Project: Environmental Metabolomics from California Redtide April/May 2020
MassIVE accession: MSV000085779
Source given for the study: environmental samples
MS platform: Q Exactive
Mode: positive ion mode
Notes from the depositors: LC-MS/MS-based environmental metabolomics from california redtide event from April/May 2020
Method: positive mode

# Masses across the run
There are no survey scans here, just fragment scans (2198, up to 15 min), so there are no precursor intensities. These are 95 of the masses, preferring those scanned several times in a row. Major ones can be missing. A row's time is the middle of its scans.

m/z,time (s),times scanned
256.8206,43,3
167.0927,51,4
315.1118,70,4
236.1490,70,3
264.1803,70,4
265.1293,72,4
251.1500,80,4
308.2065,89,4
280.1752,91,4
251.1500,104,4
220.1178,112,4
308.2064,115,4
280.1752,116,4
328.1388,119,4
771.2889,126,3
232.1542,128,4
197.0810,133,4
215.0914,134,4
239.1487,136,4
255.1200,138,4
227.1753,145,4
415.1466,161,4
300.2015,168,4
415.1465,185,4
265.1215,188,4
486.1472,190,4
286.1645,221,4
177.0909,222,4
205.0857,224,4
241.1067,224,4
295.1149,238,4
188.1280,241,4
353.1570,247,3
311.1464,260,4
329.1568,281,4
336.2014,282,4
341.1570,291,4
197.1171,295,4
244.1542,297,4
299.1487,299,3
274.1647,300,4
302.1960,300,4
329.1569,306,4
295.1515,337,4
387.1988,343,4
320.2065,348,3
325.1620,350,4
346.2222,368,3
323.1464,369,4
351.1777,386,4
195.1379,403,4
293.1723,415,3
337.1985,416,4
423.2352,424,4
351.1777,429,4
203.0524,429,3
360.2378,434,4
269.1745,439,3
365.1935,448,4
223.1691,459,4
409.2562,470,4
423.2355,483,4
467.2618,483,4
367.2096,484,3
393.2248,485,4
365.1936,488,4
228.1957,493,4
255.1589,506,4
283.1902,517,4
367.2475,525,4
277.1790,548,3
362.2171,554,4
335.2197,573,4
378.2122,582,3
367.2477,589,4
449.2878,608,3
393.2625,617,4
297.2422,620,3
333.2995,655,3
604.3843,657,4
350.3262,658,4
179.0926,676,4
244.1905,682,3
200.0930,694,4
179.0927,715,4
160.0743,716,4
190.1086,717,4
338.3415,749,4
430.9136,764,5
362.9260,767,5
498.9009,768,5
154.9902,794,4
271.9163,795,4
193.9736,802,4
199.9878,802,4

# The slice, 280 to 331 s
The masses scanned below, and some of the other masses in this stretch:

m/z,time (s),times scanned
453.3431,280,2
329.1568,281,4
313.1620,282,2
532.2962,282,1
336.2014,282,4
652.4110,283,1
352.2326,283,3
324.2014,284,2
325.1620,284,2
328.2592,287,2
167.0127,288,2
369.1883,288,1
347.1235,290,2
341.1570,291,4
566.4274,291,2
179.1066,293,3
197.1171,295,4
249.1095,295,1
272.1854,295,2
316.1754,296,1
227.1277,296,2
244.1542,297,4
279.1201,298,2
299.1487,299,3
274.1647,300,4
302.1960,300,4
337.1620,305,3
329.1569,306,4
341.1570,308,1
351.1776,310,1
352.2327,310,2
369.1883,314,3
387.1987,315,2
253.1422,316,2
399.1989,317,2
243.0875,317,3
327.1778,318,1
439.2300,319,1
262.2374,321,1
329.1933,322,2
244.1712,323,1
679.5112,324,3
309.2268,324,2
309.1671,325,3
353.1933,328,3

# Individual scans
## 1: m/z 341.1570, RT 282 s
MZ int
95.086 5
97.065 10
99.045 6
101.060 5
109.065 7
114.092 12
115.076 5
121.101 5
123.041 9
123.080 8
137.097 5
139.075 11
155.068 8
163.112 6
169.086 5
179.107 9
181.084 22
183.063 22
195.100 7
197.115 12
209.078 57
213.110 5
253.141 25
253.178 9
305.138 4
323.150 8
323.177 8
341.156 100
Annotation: Tentative composition C15H26NaO7+. This scan alone may not settle the call. Estimated probability 0.75.
Peak formulas, by exact mass: 341.156 C15H26NaO7+ (precursor); 253.178 C13H26NaO3+ (C2O4 lost); 253.141 C12H22NaO4+ (C3H4O3 lost); 213.110 C9H18NaO4+ (C6H8O3 lost); 209.078 C9H14NaO4+ (C6H12O3 lost); 197.115 C9H18NaO3+ (C6H8O4 lost); 195.100 C9H16NaO3+ (C6H10O4 lost); 183.063 C7H12NaO4+ (C8H14O3 lost); 181.084 C8H14NaO3+ (C7H12O4 lost); 179.107 C11H15O2+; 169.086 C9H13O3+ (C6H13NaO4 lost); 163.112 C11H15O+; 155.068 C6H12NaO3+ (C9H14O4 lost); 139.075 C8H11O2+; 123.041 C5H8NaO2+; 115.076 C6H11O2+; 109.065 C7H9O+; 101.060 C5H9O2+; 99.045 C5H7O2+; 97.065 C6H9O+; 95.086 C7H11+

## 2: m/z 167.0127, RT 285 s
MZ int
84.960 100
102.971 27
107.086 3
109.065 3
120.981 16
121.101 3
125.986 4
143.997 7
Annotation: Likely inorganic or metal-containing ion. Estimated probability 0.80.

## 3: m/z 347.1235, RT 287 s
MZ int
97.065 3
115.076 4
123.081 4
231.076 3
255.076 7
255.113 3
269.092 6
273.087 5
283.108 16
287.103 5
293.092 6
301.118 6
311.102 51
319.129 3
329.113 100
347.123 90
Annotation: Likely formula C17H18N2O6 ([M+H]+, ion C17H19N2O6+). Estimated probability 0.89.
Peak formulas, by exact mass: 347.123 C17H19N2O6+ (precursor); 329.113 C17H17N2O5+ (H2O lost); 311.102 C17H15N2O4+ (2 H2O lost); 287.103 C15H15N2O4+ (C2H4O2 lost); 283.108 C16H15N2O3+ (CH2O2 + H2O lost); 273.087 C14H13N2O4+ (C3H6O2 lost); 269.092 C15H13N2O3+ (C2H6O3 lost); 255.076 C14H11N2O3+ (C3H8O3 lost)
Chance of each structure for C17H18N2O6 [M+H]+: O=Cc1cc(CCC(=O)O)c(Cc2[nH]c(C=O)cc2CCC(=O)O)[nH]1: 21%; something else: 79%

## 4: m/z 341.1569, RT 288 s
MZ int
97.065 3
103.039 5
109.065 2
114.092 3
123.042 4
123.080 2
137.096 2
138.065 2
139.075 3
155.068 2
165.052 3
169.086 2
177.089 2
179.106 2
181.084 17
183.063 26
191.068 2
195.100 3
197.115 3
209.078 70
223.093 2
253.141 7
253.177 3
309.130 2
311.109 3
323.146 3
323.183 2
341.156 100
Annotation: Likely formula C15H26O7 ([M+Na]+, ion C15H26NaO7+). Estimated probability 0.76.
Peak formulas, by exact mass: 341.156 C15H26NaO7+ (precursor); 323.146 C15H24NaO6+ (H2O lost); 209.078 C9H14NaO4+ (C6H12O3 lost); 197.115 C9H18NaO3+ (C6H8O4 lost); 195.100 C9H16NaO3+ (C6H10O4 lost); 183.063 C7H12NaO4+ (C8H14O3 lost); 181.084 C8H14NaO3+ (C7H12O4 lost); 165.052 C7H10NaO3+ (C8H16O4 lost); 123.042 C5H8NaO2+; 103.039 C4H7O3+; 97.065 C6H9O+

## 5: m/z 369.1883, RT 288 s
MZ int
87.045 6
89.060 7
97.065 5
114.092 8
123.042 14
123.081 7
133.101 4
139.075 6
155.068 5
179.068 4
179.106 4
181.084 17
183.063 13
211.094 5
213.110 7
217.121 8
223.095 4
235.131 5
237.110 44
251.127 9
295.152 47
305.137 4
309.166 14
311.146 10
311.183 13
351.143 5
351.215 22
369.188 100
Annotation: Tentative composition C17H30NaO7+. Estimated probability 0.59.
Peak formulas, by exact mass: 369.188 C17H30NaO7+ (precursor); 311.183 C15H28NaO5+ (C2H2O2 lost); 295.152 C14H24NaO5+ (C3H6O2 lost); 237.110 C11H18NaO4+ (C6H12O3 lost); 235.131 C12H20NaO3+ (C5H10O4 lost); 223.095 C10H16NaO4+ (C7H14O3 lost); 217.121 C12H18NaO2+ (C5H12O5 lost); 213.110 C9H18NaO4+ (C8H12O3 lost); 211.094 C9H16NaO4+ (C8H14O3 lost); 183.063 C7H12NaO4+ (C10H18O3 lost); 181.084 C8H14NaO3+ (C9H16O4 lost); 179.068 C8H12NaO3+ (C9H18O4 lost); 155.068 C6H12NaO3+; 139.075 C8H11O2+; 133.101 C10H13+; 123.042 C5H8NaO2+; 97.065 C6H9O+; 89.060 C4H9O2+; 87.045 C4H7O2+

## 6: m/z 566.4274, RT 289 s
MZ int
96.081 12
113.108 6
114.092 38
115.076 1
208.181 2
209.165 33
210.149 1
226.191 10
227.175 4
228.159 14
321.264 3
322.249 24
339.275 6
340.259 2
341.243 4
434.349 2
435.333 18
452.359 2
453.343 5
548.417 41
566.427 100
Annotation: [M+H]+ of C30H55N5O5; best candidate, uncertain: O=C1CCCCCNC(=O)CCCCCNC(=O)CCCCCNC(=O)CCCCCNC(=O)CCCCCN1. Estimated probability 0.58.
Peak formulas, by exact mass: 566.427 C30H56N5O5+ (precursor); 548.417 C30H54N5O4+ (H2O lost); 453.343 C24H45N4O4+ (C6H11NO lost); 452.359 C24H46N5O3+ (C6H10O2 lost); 435.333 C24H43N4O3+ (C6H13NO2 lost); 434.349 C24H44N5O2+ (C6H12O3 lost); 341.243 C16H31N5O3+•; 339.275 C18H35N4O2+; 321.264 C17H37O5+; 228.159 C12H22NO3+; 227.175 C12H23N2O2+; 226.191 C12H24N3O+; 209.165 C12H21N2O+; 208.181 C12H22N3+; 114.092 C6H12NO+; 113.108 C6H13N2+; 96.081 C6H10N+
Chance of each structure for C30H55N5O5 [M+H]+: O=C1CCCCCNC(=O)CCCCCNC(=O)CCCCCNC(=O)CCCCCNC(=O)CCCCCN1: 58%; something else: 42%

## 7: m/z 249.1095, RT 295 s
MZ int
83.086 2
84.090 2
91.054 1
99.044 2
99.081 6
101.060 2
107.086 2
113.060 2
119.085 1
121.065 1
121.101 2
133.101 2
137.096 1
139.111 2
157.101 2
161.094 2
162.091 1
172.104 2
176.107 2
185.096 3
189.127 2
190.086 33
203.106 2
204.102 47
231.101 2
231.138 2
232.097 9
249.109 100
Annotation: Ion formula C12H18NaO4+; adduct and structure open. Another ion of the same compound would help confirm this.

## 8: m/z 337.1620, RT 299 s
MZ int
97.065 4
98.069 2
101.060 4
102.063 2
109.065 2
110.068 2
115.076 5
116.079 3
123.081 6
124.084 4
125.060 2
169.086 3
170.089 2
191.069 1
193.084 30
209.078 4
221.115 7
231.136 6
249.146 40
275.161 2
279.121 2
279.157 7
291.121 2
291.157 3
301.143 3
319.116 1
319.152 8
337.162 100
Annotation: Likely formula C16H26O6 ([M+Na]+, ion C16H26NaO6+). Estimated probability 0.86.
Peak formulas, by exact mass: 337.162 C16H26NaO6+ (precursor); 319.152 C16H24NaO5+ (H2O lost); 291.157 C15H24NaO4+ (CH2O2 lost); 291.121 C14H20NaO5+ (C2H6O lost); 279.157 C14H24NaO4+ (C2H2O2 lost); 279.121 C13H20NaO5+ (C3H6O lost); 249.146 C13H22NaO3+ (C3H4O3 lost); 231.136 C13H20NaO2+ (C3H6O4 lost); 221.115 C11H18NaO3+ (C5H8O3 lost); 209.078 C9H14NaO4+ (C7H12O2 lost); 193.084 C9H14NaO3+ (C7H12O3 lost); 169.086 C9H13O3+ (C7H13NaO3 lost); 125.060 C7H9O2+; 115.076 C6H11O2+; 109.065 C7H9O+; 101.060 C5H9O2+; 97.065 C6H9O+

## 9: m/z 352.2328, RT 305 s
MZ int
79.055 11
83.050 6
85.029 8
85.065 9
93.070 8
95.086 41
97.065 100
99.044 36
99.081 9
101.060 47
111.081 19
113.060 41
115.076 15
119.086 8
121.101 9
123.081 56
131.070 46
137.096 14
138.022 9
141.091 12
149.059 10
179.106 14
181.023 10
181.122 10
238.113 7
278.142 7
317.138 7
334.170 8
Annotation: Likely formula C16H30O7 ([M+NH4]+, ion C16H34NO7+). Estimated probability 0.82.
Peak formulas, by exact mass: 181.122 C11H17O2+; 179.106 C11H15O2+; 149.059 C9H9O2+; 141.091 C8H13O2+; 131.070 C6H11O3+; 119.086 C9H11+; 115.076 C6H11O2+; 113.060 C6H9O2+; 111.081 C7H11O+; 101.060 C5H9O2+; 99.081 C6H11O+; 99.044 C5H7O2+; 97.065 C6H9O+; 95.086 C7H11+; 93.070 C7H9+; 85.065 C5H9O+; 85.029 C4H5O2+; 83.050 C5H7O+; 79.055 C6H7+

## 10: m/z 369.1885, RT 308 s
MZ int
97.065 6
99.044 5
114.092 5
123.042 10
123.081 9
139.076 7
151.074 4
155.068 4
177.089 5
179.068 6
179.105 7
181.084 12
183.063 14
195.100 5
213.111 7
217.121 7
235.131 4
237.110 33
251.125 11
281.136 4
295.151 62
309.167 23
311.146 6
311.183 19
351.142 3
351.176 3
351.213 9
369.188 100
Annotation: Tentative composition C17H30NaO7+. Estimated probability 0.59.
Peak formulas, by exact mass: 369.188 C17H30NaO7+ (precursor); 311.183 C15H28NaO5+ (C2H2O2 lost); 311.146 C14H24NaO6+ (C3H6O lost); 309.167 C15H26NaO5+ (C2H4O2 lost); 295.151 C14H24NaO5+ (C3H6O2 lost); 281.136 C13H22NaO5+ (C4H8O2 lost); 237.110 C11H18NaO4+ (C6H12O3 lost); 235.131 C12H20NaO3+ (C5H10O4 lost); 217.121 C12H18NaO2+ (C5H12O5 lost); 213.111 C9H18NaO4+ (C8H12O3 lost); 195.100 C9H16NaO3+ (C8H14O4 lost); 183.063 C7H12NaO4+ (C10H18O3 lost); 181.084 C8H14NaO3+ (C9H16O4 lost); 179.105 C9H16NaO2+ (C8H14O5 lost); 179.068 C8H12NaO3+ (C9H18O4 lost); 177.089 C9H14NaO2+ (C8H16O5 lost); 155.068 C6H12NaO3+; 139.076 C8H11O2+; 123.042 C5H8NaO2+; 99.044 C5H7O2+; 97.065 C6H9O+

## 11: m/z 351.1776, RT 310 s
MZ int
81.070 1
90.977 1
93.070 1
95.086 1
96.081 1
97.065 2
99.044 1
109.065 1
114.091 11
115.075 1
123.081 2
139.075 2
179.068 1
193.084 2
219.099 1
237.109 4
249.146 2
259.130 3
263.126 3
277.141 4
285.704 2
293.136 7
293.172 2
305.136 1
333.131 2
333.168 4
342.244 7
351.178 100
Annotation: Tentative composition C17H28NaO6+. The call may need more than this one scan. Estimated probability 0.58.
Peak formulas, by exact mass: 351.178 C17H28NaO6+ (precursor); 333.168 C17H26NaO5+ (H2O lost); 305.136 C15H22NaO5+ (C2H6O lost); 293.172 C15H26NaO4+ (C2H2O2 lost); 293.136 C14H22NaO5+ (C3H6O lost); 277.141 C14H22NaO4+ (C3H6O2 lost); 263.126 C13H20NaO4+ (C4H8O2 lost); 259.130 C14H20NaO3+ (C3H8O3 lost); 249.146 C13H22NaO3+ (C4H6O3 lost); 237.109 C11H18NaO4+ (C6H10O2 lost); 219.099 C11H16NaO3+ (C6H12O3 lost); 193.084 C9H14NaO3+ (C8H14O3 lost); 179.068 C8H12NaO3+ (C9H16O3 lost); 139.075 C8H11O2+; 115.075 C6H11O2+; 109.065 C7H9O+; 99.044 C5H7O2+; 97.065 C6H9O+; 95.086 C7H11+; 93.070 C7H9+; 81.070 C6H9+

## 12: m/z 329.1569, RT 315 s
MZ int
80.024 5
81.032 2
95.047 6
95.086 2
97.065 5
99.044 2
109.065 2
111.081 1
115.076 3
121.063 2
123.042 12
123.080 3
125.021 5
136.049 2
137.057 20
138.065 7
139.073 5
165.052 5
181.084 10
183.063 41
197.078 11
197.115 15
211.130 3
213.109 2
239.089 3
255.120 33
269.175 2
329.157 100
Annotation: Likely formula C14H26O7 ([M+Na]+, ion C14H26NaO7+). This scan alone may not settle the call. Estimated probability 0.77.
Peak formulas, by exact mass: 329.157 C14H26NaO7+ (precursor); 255.120 C11H20NaO5+ (C3H6O2 lost); 239.089 C10H16NaO5+ (C4H10O2 lost); 211.130 C10H20NaO3+ (C4H6O4 lost); 197.115 C9H18NaO3+ (C5H8O4 lost); 197.078 C8H14NaO4+ (C6H12O3 lost); 183.063 C7H12NaO4+ (C7H14O3 lost); 181.084 C8H14NaO3+ (C6H12O4 lost); 165.052 C7H10NaO3+ (C7H16O4 lost); 139.073 C6H12NaO2+ (C8H14O5 lost); 137.057 C6H10NaO2+ (C8H16O5 lost); 125.021 C4H6NaO3+; 123.042 C5H8NaO2+; 121.063 C6H10NaO+; 115.076 C6H11O2+; 109.065 C7H9O+; 99.044 C5H7O2+; 97.065 C6H9O+; 95.086 C7H11+; 95.047 C4H8NaO+

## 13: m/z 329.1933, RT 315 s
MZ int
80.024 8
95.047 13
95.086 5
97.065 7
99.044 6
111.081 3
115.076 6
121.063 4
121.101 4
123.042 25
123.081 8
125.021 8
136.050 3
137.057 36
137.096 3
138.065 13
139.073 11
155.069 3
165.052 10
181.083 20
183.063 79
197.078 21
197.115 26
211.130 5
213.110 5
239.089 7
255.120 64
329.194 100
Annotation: Tentative composition C15H30NaO6+. Estimated probability 0.54.
Peak formulas, by exact mass: 329.194 C15H30NaO6+ (precursor); 255.120 C11H20NaO5+ (C4H10O lost); 213.110 C9H18NaO4+ (C6H12O2 lost); 211.130 C10H20NaO3+ (C5H10O3 lost); 197.115 C9H18NaO3+ (C6H12O3 lost); 197.078 C8H14NaO4+ (C7H16O2 lost); 183.063 C7H12NaO4+ (C8H18O2 lost); 181.083 C8H14NaO3+ (C7H16O3 lost); 139.073 C6H12NaO2+ (C9H18O4 lost); 137.057 C6H10NaO2+ (C9H20O4 lost); 125.021 C4H6NaO3+; 123.042 C5H8NaO2+; 121.063 C6H10NaO+; 115.076 C6H11O2+; 111.081 C7H11O+; 99.044 C5H7O2+; 97.065 C6H9O+; 95.086 C7H11+; 95.047 C4H8NaO+

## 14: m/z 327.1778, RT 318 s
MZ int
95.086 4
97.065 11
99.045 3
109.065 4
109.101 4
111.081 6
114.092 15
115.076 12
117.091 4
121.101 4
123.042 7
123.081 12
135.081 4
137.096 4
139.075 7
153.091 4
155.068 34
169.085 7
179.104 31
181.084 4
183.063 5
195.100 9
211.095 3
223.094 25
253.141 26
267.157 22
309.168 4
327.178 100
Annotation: Losses from the precursor: H2O to 309.168, C2H4O2 to 267.157. By mass alone: 135.081 C9H11O+, 117.091 C6H13O2+, 115.076 C6H11O2+, 114.092 C6H12NO+, 111.081 C7H11O+, 109.101 C8H13+, 109.065 C7H9O+, 99.045 C5H7O2+, 97.065 C6H9O+, 95.086 C7H11+.

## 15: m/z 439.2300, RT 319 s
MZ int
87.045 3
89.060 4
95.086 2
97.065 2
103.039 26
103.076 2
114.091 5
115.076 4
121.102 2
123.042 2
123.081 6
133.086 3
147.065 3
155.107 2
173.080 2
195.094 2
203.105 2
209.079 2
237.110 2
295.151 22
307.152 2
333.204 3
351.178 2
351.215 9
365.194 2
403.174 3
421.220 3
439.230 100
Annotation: Tentative composition C21H36NaO8+. Estimated probability 0.58.
Peak formulas, by exact mass: 439.230 C21H36NaO8+ (precursor); 421.220 C21H34NaO7+ (H2O lost); 365.194 C18H30NaO6+ (C3H6O2 lost); 351.215 C18H32NaO5+ (C3H4O3 lost); 351.178 C17H28NaO6+ (C4H8O2 lost); 333.204 C18H30NaO4+ (C3H6O4 lost); 307.152 C15H24NaO5+ (C6H12O3 lost); 295.151 C14H24NaO5+ (C7H12O3 lost); 237.110 C11H18NaO4+; 209.079 C9H14NaO4+; 203.105 C11H16NaO2+; 155.107 C9H15O2+; 147.065 C6H11O4+; 133.086 C6H13O3+; 123.042 C5H8NaO2+; 115.076 C6H11O2+; 103.076 C5H11O2+; 103.039 C4H7O3+; 97.065 C6H9O+; 95.086 C7H11+; 89.060 C4H9O2+; 87.045 C4H7O2+

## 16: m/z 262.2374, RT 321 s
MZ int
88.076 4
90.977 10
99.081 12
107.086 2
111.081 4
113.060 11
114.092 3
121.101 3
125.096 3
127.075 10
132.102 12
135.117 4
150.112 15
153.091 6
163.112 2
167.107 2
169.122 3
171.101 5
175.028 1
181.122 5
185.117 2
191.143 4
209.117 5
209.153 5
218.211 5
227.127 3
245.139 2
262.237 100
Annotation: Likely formula C14H31NO3 ([M+H]+, ion C14H32NO3+). Estimated probability 0.73.
Peak formulas, by exact mass: 262.237 C14H32NO3+ (precursor); 218.211 C12H28NO2+ (C2H4O lost); 150.112 C6H16NO3+ (C8H16 lost); 135.117 C10H15+; 132.102 C6H14NO2+ (C8H18O lost); 127.075 C7H11O2+; 125.096 C8H13O+; 114.092 C6H12NO+; 113.060 C6H9O2+; 111.081 C7H11O+; 107.086 C8H11+; 99.081 C6H11O+; 88.076 C4H10NO+ (C10H22O2 lost)

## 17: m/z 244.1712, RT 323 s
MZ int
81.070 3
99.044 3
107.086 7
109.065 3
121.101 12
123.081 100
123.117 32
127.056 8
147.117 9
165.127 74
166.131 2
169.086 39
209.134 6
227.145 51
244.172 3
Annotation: Losses from the precursor: NH3 to 227.145. By mass alone: 165.127 C11H17O+, 147.117 C11H15+, 123.117 C9H15+, 107.086 C8H11+.

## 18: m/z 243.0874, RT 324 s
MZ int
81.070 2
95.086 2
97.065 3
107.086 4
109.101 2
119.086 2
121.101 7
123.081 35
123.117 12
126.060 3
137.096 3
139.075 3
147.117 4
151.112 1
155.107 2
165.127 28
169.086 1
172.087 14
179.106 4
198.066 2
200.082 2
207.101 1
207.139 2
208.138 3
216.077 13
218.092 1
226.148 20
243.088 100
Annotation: Ion formula C12H11N4O2+; adduct and structure open. This scan alone may not settle the call.

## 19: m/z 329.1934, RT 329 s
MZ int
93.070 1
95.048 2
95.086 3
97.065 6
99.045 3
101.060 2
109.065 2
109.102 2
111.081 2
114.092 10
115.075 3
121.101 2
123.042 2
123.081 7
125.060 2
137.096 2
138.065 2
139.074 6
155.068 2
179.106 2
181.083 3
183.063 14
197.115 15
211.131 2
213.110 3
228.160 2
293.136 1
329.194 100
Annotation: Tentative composition C15H30NaO6+. Another ion of the same compound would help confirm this. Estimated probability 0.57.
Peak formulas, by exact mass: 329.194 C15H30NaO6+ (precursor); 213.110 C9H18NaO4+ (C6H12O2 lost); 211.131 C10H20NaO3+ (C5H10O3 lost); 197.115 C9H18NaO3+ (C6H12O3 lost); 183.063 C7H12NaO4+ (C8H18O2 lost); 181.083 C8H14NaO3+ (C7H16O3 lost); 179.106 C11H15O2+; 155.068 C6H12NaO3+ (C9H18O3 lost); 139.074 C6H12NaO2+ (C9H18O4 lost); 125.060 C7H9O2+; 123.042 C5H8NaO2+; 115.075 C6H11O2+; 111.081 C7H11O+; 109.102 C8H13+; 109.065 C7H9O+; 101.060 C5H9O2+; 99.045 C5H7O2+; 97.065 C6H9O+; 95.086 C7H11+; 95.048 C4H8NaO+; 93.070 C7H9+

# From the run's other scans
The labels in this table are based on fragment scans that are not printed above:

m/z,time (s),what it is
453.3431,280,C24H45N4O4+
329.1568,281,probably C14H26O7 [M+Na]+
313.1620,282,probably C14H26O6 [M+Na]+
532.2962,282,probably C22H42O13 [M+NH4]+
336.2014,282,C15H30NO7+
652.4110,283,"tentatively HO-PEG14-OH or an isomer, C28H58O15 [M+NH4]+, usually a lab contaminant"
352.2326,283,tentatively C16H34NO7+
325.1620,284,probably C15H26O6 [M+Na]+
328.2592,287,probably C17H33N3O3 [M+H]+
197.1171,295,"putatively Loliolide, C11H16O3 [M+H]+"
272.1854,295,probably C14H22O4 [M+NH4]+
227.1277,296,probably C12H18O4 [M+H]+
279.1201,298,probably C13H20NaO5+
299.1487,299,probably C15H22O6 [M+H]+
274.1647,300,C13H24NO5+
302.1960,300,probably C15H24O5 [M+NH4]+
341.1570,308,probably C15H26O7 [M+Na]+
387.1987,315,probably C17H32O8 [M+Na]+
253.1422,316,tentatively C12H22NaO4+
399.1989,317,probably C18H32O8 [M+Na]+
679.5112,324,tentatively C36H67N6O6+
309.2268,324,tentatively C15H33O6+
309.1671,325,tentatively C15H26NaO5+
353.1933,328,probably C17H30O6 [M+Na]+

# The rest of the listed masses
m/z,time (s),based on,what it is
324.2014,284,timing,probably [M+NH4]+ of the molecule that gives 329.1568 (C14H26O7)
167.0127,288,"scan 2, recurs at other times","probably an inorganic or metal-containing ion (perhaps background, or a peak's tail)"
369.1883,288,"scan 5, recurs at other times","tentatively C17H30NaO7+ (perhaps background, or a peak's tail)"
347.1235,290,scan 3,probably C17H18N2O6 [M+H]+
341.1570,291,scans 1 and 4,probably C15H26O7 [M+Na]+
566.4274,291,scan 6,"tentatively O=C1CCCCCNC(=O)CCCCCNC(=O)CCCCCNC(=O)CCCCCNC(=O)CCCCCN1, C30H55N5O5 [M+H]+, usually a lab contaminant"
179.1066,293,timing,probably [M+H-H2O]+ of the molecule that gives 197.1171 (putatively Loliolide)
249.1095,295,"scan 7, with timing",probably [M+Na]+ of the molecule that gives 227.1277 (C12H18O4)
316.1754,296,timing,probably [M+NH4]+ of the molecule that gives 299.1487 (C15H22O6)
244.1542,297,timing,probably [M+NH4]+ of the molecule that gives 227.1277 (C12H18O4)
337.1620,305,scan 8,probably C16H26O6 [M+Na]+
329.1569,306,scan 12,probably C14H26O7 [M+Na]+
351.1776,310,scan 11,tentatively C17H28NaO6+
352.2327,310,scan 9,probably C16H30O7 [M+NH4]+
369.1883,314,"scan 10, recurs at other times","tentatively C17H30NaO7+ (perhaps background, or a peak's tail)"
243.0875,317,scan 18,probably C12H11N4O2+
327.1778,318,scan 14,unassigned
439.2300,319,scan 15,tentatively C21H36NaO8+
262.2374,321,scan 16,probably C14H31NO3 [M+H]+
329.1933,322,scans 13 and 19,tentatively C15H30NaO6+
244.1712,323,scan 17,unassigned

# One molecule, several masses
- At 281 s, 2 masses probably come from one molecule, C14H26O7: 329.1568 [M+Na]+ and 324.2014 [M+NH4]+.
- At 295 s, 2 masses probably come from one molecule, putatively Loliolide (C11H16O3): 197.1171 [M+H]+ and 179.1066 [M+H-H2O]+.
- At 296 s, 3 masses probably come from one molecule, C12H18O4: 227.1277 [M+H]+, 249.1095 [M+Na]+ and 244.1542 [M+NH4]+.
- At 299 s, 2 masses probably come from one molecule, C15H22O6: 299.1487 [M+H]+ and 316.1754 [M+NH4]+.